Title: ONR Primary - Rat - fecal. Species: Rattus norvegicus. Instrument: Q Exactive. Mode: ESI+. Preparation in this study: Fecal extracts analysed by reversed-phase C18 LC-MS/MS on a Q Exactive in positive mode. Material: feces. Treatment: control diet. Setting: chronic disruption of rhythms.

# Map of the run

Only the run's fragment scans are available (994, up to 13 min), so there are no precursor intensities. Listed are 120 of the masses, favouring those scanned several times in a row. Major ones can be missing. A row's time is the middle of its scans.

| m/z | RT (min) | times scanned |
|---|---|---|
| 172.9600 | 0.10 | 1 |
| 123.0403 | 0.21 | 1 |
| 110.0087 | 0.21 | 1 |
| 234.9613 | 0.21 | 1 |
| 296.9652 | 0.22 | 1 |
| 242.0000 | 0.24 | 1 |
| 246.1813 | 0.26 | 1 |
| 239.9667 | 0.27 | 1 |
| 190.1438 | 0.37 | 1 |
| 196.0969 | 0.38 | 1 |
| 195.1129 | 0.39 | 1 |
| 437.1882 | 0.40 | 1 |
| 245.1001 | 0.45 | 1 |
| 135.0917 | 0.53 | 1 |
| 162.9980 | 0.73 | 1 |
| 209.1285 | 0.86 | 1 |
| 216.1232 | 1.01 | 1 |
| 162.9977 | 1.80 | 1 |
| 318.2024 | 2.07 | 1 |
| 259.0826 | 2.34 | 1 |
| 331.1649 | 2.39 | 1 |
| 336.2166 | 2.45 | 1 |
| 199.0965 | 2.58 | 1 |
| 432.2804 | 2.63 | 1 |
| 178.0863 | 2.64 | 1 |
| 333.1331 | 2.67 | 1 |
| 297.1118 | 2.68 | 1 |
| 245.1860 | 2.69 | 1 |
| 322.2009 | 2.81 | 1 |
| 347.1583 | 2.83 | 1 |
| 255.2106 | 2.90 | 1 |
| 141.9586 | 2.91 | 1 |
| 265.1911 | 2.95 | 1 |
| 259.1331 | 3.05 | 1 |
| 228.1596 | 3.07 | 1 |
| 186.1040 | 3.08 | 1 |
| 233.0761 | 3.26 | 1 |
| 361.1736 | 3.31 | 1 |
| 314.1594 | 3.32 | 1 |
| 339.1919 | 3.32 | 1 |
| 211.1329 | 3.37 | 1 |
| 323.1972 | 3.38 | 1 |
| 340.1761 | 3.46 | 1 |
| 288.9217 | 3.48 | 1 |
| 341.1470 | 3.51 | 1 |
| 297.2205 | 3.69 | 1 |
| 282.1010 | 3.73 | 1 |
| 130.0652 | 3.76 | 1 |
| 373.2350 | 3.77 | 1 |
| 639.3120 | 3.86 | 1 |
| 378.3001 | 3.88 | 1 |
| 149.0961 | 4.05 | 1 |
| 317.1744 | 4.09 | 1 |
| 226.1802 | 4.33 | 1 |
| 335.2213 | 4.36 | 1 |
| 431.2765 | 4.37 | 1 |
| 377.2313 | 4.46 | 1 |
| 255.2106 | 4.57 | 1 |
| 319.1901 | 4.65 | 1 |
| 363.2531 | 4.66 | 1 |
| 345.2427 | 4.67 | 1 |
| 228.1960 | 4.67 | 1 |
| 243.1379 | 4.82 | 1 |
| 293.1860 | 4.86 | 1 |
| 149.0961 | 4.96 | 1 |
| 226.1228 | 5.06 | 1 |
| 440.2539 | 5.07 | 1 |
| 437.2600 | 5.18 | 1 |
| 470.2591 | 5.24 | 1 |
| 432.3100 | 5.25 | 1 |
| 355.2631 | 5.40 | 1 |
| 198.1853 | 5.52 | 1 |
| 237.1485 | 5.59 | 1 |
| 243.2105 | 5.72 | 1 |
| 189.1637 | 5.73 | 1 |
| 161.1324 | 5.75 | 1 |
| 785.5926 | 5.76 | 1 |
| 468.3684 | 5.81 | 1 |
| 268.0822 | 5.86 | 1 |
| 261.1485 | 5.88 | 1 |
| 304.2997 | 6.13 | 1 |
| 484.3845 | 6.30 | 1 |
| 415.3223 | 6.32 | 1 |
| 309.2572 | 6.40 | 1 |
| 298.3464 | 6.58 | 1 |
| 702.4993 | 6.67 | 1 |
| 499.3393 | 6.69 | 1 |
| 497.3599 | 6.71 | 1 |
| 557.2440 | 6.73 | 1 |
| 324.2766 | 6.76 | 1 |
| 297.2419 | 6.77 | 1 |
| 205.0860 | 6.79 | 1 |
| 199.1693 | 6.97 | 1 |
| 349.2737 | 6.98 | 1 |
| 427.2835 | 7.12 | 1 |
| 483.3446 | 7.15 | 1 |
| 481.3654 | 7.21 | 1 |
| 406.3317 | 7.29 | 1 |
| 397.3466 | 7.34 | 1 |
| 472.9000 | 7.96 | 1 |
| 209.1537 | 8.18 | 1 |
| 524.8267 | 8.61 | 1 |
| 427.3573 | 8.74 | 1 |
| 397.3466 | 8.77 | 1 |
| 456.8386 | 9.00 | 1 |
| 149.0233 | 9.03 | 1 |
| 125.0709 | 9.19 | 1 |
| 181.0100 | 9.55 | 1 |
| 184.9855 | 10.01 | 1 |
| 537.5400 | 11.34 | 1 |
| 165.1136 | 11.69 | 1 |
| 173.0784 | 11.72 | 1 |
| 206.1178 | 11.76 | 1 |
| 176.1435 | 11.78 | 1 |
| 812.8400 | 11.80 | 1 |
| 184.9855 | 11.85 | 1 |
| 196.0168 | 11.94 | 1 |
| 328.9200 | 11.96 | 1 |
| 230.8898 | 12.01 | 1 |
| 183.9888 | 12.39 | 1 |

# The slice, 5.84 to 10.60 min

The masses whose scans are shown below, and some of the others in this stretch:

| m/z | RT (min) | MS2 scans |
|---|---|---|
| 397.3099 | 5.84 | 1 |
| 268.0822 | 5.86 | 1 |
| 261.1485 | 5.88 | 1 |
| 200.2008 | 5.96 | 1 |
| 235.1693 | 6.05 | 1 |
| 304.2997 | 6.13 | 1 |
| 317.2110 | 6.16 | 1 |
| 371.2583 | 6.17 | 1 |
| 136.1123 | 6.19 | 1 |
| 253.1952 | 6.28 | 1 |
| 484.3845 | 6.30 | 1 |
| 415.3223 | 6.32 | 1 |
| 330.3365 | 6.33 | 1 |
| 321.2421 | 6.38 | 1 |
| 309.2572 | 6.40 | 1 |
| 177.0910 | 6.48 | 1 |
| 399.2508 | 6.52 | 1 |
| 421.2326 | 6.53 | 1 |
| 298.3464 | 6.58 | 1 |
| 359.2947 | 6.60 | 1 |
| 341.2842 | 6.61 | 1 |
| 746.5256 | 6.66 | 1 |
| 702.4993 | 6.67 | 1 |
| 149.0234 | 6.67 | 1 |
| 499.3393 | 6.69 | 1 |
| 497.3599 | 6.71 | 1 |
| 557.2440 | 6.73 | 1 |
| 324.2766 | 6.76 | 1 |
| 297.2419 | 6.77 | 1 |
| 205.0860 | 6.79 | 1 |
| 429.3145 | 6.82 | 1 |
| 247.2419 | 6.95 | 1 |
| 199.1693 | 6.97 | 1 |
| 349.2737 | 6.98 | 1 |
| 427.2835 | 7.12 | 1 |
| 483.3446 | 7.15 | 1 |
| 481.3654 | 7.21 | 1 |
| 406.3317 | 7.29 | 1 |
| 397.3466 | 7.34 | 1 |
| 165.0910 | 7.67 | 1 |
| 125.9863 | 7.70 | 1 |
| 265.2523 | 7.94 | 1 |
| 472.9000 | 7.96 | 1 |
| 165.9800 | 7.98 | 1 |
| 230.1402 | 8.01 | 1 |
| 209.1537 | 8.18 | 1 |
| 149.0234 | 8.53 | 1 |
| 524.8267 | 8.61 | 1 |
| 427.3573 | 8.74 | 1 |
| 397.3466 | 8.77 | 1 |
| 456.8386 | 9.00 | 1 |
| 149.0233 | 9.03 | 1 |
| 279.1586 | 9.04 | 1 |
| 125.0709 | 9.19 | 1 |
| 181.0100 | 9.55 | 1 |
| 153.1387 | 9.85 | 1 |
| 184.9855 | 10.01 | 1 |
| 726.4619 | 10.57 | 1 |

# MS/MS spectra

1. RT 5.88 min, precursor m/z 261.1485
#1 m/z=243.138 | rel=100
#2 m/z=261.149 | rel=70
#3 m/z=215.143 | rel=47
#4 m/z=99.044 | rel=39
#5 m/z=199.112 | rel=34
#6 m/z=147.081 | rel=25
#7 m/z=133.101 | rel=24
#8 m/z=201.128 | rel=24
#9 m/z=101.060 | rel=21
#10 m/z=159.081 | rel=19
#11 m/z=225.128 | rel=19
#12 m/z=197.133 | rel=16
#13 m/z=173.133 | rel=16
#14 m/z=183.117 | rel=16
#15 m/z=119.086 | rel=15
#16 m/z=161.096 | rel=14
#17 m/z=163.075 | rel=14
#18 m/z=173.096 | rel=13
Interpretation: Likely formula C16H20O3 ([M+H]+, ion C16H21O3+). Estimated probability 0.81.
Assigned peaks: 99.044: C5H7O2+ | 101.060: C5H9O2+ | 119.086: C9H11+ | 133.101: C10H13+ | 147.081: C10H11O+ | 159.081: C11H11O+ | 161.096: C11H13O+ | 163.075: C10H11O2+ loss of C6H10O | 173.096: C12H13O+ loss of C4H8O2 | 173.133: C13H17+ loss of C3H4O3 | 183.117: C14H15+ loss of C2H6O3 | 197.133: C15H17+ loss of CH2O2 + H2O | 199.112: C14H15O+ loss of C2H6O2 | 201.128: C14H17O+ loss of C2H4O2 | 215.143: C15H19O+ loss of CH2O2 | 225.128: C16H17O+ loss of 2 H2O | 243.138: C16H19O2+ loss of H2O | 261.149: C16H21O3+ precursor
Structure candidates, most likely first: CC(O)C=CC1C=CC(=O)C1=CCCCCCC(=O)O as [M+H-H2O]+ (0.05) | CC=CCC1C=CC(=O)C1=CCC1CCCC(=O)O1 as [M+H]+ (0.05) | not listed (0.90)

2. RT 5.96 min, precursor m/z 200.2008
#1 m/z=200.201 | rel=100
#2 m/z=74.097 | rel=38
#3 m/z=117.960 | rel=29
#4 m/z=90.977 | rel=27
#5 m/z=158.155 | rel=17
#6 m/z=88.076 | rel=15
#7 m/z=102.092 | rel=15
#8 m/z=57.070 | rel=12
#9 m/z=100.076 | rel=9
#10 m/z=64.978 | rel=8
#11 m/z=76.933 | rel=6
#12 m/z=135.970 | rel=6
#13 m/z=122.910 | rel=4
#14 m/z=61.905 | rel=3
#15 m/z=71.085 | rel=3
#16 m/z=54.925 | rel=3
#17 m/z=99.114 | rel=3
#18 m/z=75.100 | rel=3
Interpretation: Likely formula C12H25NO ([M+H]+, ion C12H26NO+). Estimated probability 0.96.
Assigned peaks: 57.070: C4H9+ | 71.085: C5H11+ | 74.097: C4H12N+ | 88.076: C4H10NO+ | 100.076: C5H10NO+ | 102.092: C5H12NO+ loss of C7H14 | 158.155: C9H20NO+ loss of C3H6 | 200.201: C12H26NO+ precursor
Structure candidates for C12H25NO [M+H]+, most likely first: N,N-diethyloctanamide, CCCCCCCC(=O)N(CC)CC (0.34) | N-methyl-N-propyloctanamide, CCCCCCCC(=O)N(C)CCC (0.08) | Dodecanamide, CCCCCCCCCCCC(N)=O (0.03) | not listed (0.55)

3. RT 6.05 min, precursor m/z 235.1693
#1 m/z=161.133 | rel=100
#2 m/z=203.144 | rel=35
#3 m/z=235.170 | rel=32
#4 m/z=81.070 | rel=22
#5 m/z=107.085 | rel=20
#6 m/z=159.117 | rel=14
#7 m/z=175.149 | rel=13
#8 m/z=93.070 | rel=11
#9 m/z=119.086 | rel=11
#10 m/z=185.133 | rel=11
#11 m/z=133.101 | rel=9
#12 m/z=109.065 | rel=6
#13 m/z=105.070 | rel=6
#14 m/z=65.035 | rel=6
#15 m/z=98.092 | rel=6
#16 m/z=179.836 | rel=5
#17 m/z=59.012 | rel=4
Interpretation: Composition C15H23O2+; not identified further. Estimated probability 1.00.
Assigned peaks: 59.012: C2H3O2+ | 81.070: C6H9+ | 93.070: C7H9+ | 105.070: C8H9+ | 107.085: C8H11+ | 109.065: C7H9O+ | 119.086: C9H11+ | 133.101: C10H13+ | 159.117: C12H15+ loss of C3H8O2 | 161.133: C12H17+ loss of C3H6O2 | 175.149: C13H19+ loss of C2H4O2 | 185.133: C14H17+ | 203.144: C14H19O+ loss of CH4O | 235.170: C15H23O2+ precursor

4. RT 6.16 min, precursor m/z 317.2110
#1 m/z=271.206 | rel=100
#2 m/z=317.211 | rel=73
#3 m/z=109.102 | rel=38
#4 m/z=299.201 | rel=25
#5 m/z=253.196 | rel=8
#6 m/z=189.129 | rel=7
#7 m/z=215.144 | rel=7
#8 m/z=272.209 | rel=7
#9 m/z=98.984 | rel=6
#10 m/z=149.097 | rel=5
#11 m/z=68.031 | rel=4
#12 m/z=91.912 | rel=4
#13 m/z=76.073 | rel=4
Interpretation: Composition C20H29O3+; not identified further. Estimated probability 1.00.
Assigned peaks: 109.102: C8H13+ | 149.097: C10H13O+ | 215.144: C15H19O+ | 253.196: C19H25+ loss of CH2O2 + H2O | 271.206: C19H27O+ loss of CH2O2 | 299.201: C20H27O2+ loss of H2O | 317.211: C20H29O3+ precursor

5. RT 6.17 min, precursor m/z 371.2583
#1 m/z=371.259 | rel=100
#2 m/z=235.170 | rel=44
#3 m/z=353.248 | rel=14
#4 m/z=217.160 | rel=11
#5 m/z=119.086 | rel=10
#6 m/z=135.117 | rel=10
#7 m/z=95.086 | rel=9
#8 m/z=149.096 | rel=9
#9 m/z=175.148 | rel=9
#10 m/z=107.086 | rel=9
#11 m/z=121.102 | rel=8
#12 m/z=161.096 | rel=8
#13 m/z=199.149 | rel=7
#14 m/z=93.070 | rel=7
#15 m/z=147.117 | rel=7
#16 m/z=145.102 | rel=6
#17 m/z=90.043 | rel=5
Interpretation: Composition C24H35O3+; not identified further. Estimated probability 1.00.
Assigned peaks: 93.070: C7H9+ | 95.086: C7H11+ | 107.086: C8H11+ | 119.086: C9H11+ | 121.102: C9H13+ | 135.117: C10H15+ | 145.102: C11H13+ | 147.117: C11H15+ | 149.096: C10H13O+ | 161.096: C11H13O+ | 175.148: C13H19+ | 199.149: C15H19+ | 217.160: C15H21O+ | 235.170: C15H23O2+ | 353.248: C24H33O2+ loss of H2O | 371.259: C24H35O3+ precursor

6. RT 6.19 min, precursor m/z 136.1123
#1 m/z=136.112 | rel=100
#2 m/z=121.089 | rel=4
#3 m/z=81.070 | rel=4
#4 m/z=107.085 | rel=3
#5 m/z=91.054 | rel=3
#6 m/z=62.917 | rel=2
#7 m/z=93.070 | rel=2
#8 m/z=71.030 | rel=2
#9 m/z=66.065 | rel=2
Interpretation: Composition C9H14N+; not identified further. Estimated probability 1.00.
Assigned peaks: 81.070: C6H9+ loss of C3H5N | 91.054: C7H7+ loss of C2H7N | 93.070: C7H9+ loss of C2H5N | 107.085: C8H11+ loss of CH3N | 121.089: C8H11N+• | 136.112: C9H14N+ precursor

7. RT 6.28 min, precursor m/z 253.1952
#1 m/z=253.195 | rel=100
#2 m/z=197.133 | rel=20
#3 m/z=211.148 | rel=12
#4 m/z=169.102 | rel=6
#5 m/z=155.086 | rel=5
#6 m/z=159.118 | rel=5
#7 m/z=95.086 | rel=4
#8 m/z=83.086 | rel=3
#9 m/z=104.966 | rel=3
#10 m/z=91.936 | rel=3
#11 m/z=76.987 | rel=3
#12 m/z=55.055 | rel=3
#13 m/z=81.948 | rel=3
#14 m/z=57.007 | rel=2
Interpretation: Composition C19H25+; not identified further. Estimated probability 1.00.
Assigned peaks: 55.055: C4H7+ | 83.086: C6H11+ | 95.086: C7H11+ | 155.086: C12H11+ loss of C7H14 | 159.118: C12H15+ loss of C7H10 | 169.102: C13H13+ loss of C6H12 | 197.133: C15H17+ loss of C4H8 | 211.148: C16H19+ loss of C3H6 | 253.195: C19H25+ precursor

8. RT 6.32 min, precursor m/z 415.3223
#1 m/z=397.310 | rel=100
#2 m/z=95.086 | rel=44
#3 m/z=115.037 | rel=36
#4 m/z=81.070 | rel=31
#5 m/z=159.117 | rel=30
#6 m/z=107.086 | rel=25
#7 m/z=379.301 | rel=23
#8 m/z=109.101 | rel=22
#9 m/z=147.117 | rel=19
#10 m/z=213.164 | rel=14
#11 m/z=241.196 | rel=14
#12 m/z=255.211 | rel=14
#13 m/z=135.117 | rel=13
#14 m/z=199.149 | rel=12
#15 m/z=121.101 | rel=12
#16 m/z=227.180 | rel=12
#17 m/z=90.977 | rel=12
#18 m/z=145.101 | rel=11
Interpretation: Likely formula C27H46O5 ([M+H-2H2O]+, ion C27H43O3+). Estimated probability 0.93.
Assigned peaks: 81.070: C6H9+ | 95.086: C7H11+ | 107.086: C8H11+ | 109.101: C8H13+ | 121.101: C9H13+ | 135.117: C10H15+ | 145.101: C11H13+ | 147.117: C11H15+ | 159.117: C12H15+ | 199.149: C15H19+ | 213.164: C16H21+ | 227.180: C17H23+ | 241.196: C18H25+ | 255.211: C19H27+ | 379.301: C27H39O+ loss of 2 H2O | 397.310: C27H41O2+ loss of H2O
Structure candidates for C27H46O5 [M+H-2H2O]+, most likely first: trihydroxycholestanoic acid, CC(CCCC(C)C1CCC2C3C(O)CC4CC(O)CCC4(C)C3CC(O)C12C)C(=O)O (0.18) | CC(CCCC(C)C1CC(O)C2C3C(O)CC4CC(O)CCC4(C)C3CCC12C)C(=O)O (0.05) | CC(CCCC(C)C1C(O)CC2C3C(O)CC4CC(O)CCC4(C)C3CCC21C)C(=O)O (0.03) | not listed (0.74)

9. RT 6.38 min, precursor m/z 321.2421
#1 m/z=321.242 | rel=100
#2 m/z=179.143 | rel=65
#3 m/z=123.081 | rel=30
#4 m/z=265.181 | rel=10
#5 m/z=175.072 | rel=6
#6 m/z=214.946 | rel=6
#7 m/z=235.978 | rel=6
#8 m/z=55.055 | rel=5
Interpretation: Composition C20H33O3+; not identified further. Estimated probability 1.00.
Assigned peaks: 55.055: C4H7+ | 123.081: C8H11O+ | 179.143: C12H19O+ | 265.181: C16H25O3+ loss of C4H8 | 321.242: C20H33O3+ precursor

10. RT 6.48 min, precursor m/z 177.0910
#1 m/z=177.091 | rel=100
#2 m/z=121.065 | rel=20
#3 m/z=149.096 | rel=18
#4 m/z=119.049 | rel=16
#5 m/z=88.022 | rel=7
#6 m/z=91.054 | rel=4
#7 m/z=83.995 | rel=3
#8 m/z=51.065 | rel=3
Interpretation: Composition C11H13O2+; not identified further. Estimated probability 1.00.
Assigned peaks: 91.054: C7H7+ loss of C4H6O2 | 119.049: C8H7O+ loss of C3H6O | 121.065: C8H9O+ loss of C3H4O | 149.096: C10H13O+ loss of CO | 177.091: C11H13O2+ precursor

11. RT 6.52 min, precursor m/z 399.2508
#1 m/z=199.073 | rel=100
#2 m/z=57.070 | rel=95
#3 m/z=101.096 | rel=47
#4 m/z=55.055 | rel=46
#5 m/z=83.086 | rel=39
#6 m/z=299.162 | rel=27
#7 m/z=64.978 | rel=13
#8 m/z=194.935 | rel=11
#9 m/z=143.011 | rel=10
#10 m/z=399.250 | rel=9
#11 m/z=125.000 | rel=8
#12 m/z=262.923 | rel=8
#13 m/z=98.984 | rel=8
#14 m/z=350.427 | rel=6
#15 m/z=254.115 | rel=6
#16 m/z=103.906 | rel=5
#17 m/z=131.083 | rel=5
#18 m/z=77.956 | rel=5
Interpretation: Composition C18H40O7P+; not identified further. Estimated probability 1.00.
Assigned peaks: 55.055: C4H7+ | 57.070: C4H9+ | 83.086: C6H11+ | 98.984: H4O4P+ | 101.096: C6H13O+ | 125.000: C2H6O4P+ | 143.011: C2H8O5P+ | 199.073: C6H16O5P+ | 299.162: C12H28O6P+ | 399.250: C18H40O7P+ precursor

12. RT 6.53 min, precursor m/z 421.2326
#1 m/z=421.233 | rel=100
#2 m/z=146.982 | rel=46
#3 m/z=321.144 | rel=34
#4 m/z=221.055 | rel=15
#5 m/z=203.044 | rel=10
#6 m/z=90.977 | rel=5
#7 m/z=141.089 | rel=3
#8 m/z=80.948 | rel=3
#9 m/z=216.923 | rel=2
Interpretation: Likely formula C18H39O7P ([M+Na]+, ion C18H39NaO7P+). Estimated probability 0.99.
Assigned peaks: 141.089: C6H14NaO2+ | 146.982: C2H5NaO4P+ | 203.044: C6H13NaO4P+ | 221.055: C6H15NaO5P+ | 321.144: C12H27NaO6P+ | 421.233: C18H39NaO7P+ precursor
Structure candidates for C18H39O7P [M+Na]+, most likely first: Tri(butoxyethyl)phosphate, CCCCOCCOP(=O)(OCCOCCCC)OCCOCCCC (0.17) | not listed (0.83)

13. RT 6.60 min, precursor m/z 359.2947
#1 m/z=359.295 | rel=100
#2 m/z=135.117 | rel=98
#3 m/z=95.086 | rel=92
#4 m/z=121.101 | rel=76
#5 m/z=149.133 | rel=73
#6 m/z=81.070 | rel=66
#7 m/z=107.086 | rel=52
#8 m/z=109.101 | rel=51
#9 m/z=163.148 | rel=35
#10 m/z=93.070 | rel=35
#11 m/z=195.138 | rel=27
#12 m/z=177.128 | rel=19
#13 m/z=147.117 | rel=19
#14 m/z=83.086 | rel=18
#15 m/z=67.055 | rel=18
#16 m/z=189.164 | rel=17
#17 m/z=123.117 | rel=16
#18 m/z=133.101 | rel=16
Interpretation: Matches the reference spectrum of Lithocholic acid. Formula C24H40O3, ion [M+H-H2O]+, structure C12(C)CCC3C(CCC4CC(O)CCC43C)C1CCC2C(C)CCC(=O)O.
Assigned peaks: 67.055: C5H7+ | 81.070: C6H9+ | 83.086: C6H11+ | 93.070: C7H9+ | 95.086: C7H11+ | 107.086: C8H11+ | 109.101: C8H13+ | 121.101: C9H13+ | 123.117: C9H15+ | 133.101: C10H13+ | 135.117: C10H15+ | 147.117: C11H15+ | 149.133: C11H17+ | 163.148: C12H19+ | 177.128: C12H17O+ | 189.164: C14H21+ | 195.138: C12H19O2+ | 359.295: C24H39O2+ precursor

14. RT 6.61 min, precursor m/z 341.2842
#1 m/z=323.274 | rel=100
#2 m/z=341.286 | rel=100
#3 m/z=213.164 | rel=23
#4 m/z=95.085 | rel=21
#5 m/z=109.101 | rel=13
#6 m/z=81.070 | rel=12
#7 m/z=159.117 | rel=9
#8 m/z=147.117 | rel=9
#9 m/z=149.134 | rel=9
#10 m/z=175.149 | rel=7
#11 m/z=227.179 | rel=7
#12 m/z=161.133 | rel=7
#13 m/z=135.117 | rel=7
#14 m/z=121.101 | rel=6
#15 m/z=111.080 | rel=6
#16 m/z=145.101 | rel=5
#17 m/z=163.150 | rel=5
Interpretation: Composition C24H37O+; not identified further. Estimated probability 1.00.
Assigned peaks: 81.070: C6H9+ | 95.085: C7H11+ | 109.101: C8H13+ | 111.080: C7H11O+ | 121.101: C9H13+ | 135.117: C10H15+ | 145.101: C11H13+ | 147.117: C11H15+ | 159.117: C12H15+ | 161.133: C12H17+ | 175.149: C13H19+ | 213.164: C16H21+ | 227.179: C17H23+ | 323.274: C24H35+ loss of H2O | 341.286: C24H37O+ precursor

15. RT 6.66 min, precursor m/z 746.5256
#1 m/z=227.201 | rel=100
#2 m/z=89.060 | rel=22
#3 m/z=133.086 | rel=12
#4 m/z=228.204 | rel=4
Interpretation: Likely CCCCCCCCCCCC(=O)OCCOCCOCCOCCOCCOCCOCCOCCOCCOCCOCCOCCO or a close isomer (C36H72O14, [M+NH4]+). Estimated probability 0.70.
Assigned peaks: 89.060: C4H9O2+ | 133.086: C6H13O3+ | 227.201: C14H27O2+

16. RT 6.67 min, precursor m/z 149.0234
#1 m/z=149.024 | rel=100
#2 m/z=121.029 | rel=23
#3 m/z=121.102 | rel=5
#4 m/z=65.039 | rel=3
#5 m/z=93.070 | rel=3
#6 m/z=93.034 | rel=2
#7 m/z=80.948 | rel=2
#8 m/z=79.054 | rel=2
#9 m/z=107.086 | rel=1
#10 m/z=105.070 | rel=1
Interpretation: Composition C8H5O3+; not identified further. Estimated probability 1.00.
Assigned peaks: 65.039: C5H5+ loss of C3O3 | 93.034: C6H5O+ loss of C2O2 | 121.029: C7H5O2+ loss of CO | 149.024: C8H5O3+ precursor

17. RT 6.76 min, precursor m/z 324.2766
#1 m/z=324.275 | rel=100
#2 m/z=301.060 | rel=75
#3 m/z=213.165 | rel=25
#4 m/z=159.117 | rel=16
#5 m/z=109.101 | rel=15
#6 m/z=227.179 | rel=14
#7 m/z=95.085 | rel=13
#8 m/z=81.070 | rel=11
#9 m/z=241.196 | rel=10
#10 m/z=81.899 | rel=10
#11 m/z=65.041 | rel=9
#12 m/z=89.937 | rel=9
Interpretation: Tentative composition C24H35+. The selected precursor is its M+1 isotope peak.

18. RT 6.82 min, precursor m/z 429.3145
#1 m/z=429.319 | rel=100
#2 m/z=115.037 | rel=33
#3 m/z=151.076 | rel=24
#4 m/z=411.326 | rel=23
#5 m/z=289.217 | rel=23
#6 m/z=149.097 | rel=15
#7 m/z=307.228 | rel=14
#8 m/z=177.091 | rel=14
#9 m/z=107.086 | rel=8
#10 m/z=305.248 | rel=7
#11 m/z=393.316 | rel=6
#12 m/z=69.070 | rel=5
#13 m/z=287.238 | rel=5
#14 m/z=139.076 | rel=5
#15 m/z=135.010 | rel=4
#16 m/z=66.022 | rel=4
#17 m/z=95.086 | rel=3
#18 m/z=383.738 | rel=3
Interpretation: Fragments with one fitting formula: 149.097 C10H13O+, 139.076 C8H11O2+, 107.086 C8H11+, 95.086 C7H11+, 69.070 C5H9+. Formula: undetermined. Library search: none.

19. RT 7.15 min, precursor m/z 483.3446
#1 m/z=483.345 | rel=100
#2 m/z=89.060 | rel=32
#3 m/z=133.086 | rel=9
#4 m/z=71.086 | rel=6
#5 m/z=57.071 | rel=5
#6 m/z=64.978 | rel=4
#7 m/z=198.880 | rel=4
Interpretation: Likely formula C29H48O4 ([M+Na]+, ion C29H48NaO4+). Another ion of the same compound would help confirm this. Estimated probability 0.74.
Assigned peaks: 57.071: C4H9+ | 71.086: C5H11+ | 483.345: C29H48NaO4+ precursor

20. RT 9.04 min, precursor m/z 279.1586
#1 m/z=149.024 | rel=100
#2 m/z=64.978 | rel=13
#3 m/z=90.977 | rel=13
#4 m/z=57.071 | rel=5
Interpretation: Likely Dibutyl phthalate, CCCCOC(=O)c1ccccc1C(=O)OCCCC or a close isomer (C16H22O4, [M+H]+). Estimated probability 0.79.
Assigned peaks: 57.071: C4H9+ | 149.024: C8H5O3+

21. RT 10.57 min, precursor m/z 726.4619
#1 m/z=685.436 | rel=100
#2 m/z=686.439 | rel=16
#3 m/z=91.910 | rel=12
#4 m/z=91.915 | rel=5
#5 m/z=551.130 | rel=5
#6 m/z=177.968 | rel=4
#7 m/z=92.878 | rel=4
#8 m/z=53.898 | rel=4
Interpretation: Candidate ion formulas, none certain: C35H68NO14+, score 0.11. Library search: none.

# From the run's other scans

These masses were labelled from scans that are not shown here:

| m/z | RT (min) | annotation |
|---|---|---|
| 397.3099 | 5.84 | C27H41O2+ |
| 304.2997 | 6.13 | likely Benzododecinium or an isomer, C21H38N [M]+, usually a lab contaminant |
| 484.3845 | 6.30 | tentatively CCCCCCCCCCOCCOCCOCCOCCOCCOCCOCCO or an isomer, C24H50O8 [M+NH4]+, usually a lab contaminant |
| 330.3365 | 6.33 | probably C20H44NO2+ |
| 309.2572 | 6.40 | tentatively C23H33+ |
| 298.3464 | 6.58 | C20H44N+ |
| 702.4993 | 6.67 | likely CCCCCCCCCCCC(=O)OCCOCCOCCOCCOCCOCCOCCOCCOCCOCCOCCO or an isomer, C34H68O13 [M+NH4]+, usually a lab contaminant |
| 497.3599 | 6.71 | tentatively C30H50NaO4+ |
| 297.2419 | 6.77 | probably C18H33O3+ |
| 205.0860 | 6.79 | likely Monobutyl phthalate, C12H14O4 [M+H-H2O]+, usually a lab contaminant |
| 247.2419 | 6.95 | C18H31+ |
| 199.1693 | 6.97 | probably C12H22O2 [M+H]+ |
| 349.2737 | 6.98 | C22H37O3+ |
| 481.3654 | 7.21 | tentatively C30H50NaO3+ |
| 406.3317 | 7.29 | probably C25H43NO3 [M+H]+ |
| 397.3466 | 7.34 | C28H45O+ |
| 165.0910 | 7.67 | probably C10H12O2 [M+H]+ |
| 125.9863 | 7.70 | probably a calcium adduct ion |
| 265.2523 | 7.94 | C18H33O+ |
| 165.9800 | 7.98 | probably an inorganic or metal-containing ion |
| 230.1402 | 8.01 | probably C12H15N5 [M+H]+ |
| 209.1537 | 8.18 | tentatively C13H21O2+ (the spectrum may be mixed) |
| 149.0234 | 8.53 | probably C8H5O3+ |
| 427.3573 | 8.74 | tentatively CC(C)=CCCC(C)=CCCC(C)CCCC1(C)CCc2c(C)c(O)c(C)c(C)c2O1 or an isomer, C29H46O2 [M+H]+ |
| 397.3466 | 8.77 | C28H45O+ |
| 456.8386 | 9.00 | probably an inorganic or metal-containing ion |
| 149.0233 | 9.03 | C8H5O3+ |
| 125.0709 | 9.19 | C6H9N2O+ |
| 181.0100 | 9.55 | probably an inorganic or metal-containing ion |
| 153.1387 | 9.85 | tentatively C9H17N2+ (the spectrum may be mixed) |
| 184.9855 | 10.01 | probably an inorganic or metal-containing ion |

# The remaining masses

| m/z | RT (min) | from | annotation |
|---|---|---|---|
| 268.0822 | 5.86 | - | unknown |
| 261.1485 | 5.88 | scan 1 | probably C16H20O3 [M+H]+ |
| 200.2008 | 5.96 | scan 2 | probably C12H25NO [M+H]+ |
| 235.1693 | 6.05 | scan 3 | C15H23O2+ |
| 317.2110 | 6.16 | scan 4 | C20H29O3+ |
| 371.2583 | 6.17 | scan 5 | C24H35O3+ |
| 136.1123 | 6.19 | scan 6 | C9H14N+ |
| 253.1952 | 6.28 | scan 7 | C19H25+ |
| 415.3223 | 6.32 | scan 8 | probably C27H46O5 [M+H-2H2O]+ |
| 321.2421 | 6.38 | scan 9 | C20H33O3+ |
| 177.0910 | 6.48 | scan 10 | C11H13O2+ |
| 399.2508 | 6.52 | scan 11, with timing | probably [M+H]+ of the molecule that gives 421.2326 (C18H39O7P) |
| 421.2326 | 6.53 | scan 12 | probably C18H39O7P [M+Na]+ |
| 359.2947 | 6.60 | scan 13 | putatively Lithocholic acid, C24H40O3 [M+H-H2O]+ |
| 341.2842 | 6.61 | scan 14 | C24H37O+ |
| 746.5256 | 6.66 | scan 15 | likely CCCCCCCCCCCC(=O)OCCOCCOCCOCCOCCOCCOCCOCCOCCOCCOCCOCCO or an isomer, C36H72O14 [M+NH4]+, usually a lab contaminant |
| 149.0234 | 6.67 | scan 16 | C8H5O3+ |
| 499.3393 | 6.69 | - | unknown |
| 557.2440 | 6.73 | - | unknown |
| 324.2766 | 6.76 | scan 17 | perhaps an isotope peak of C24H35+ |
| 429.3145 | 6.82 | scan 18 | unknown |
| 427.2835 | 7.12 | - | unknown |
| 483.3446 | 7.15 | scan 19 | probably C29H48O4 [M+Na]+ |
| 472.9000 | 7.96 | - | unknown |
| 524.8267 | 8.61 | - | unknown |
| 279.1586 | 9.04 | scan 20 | likely Dibutyl phthalate or an isomer, C16H22O4 [M+H]+, usually a lab contaminant |
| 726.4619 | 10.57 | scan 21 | unknown |

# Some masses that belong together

- At 6.53 min, 2 masses probably come from one molecule, C18H39O7P: 421.2326 [M+Na]+ and 399.2508 [M+H]+.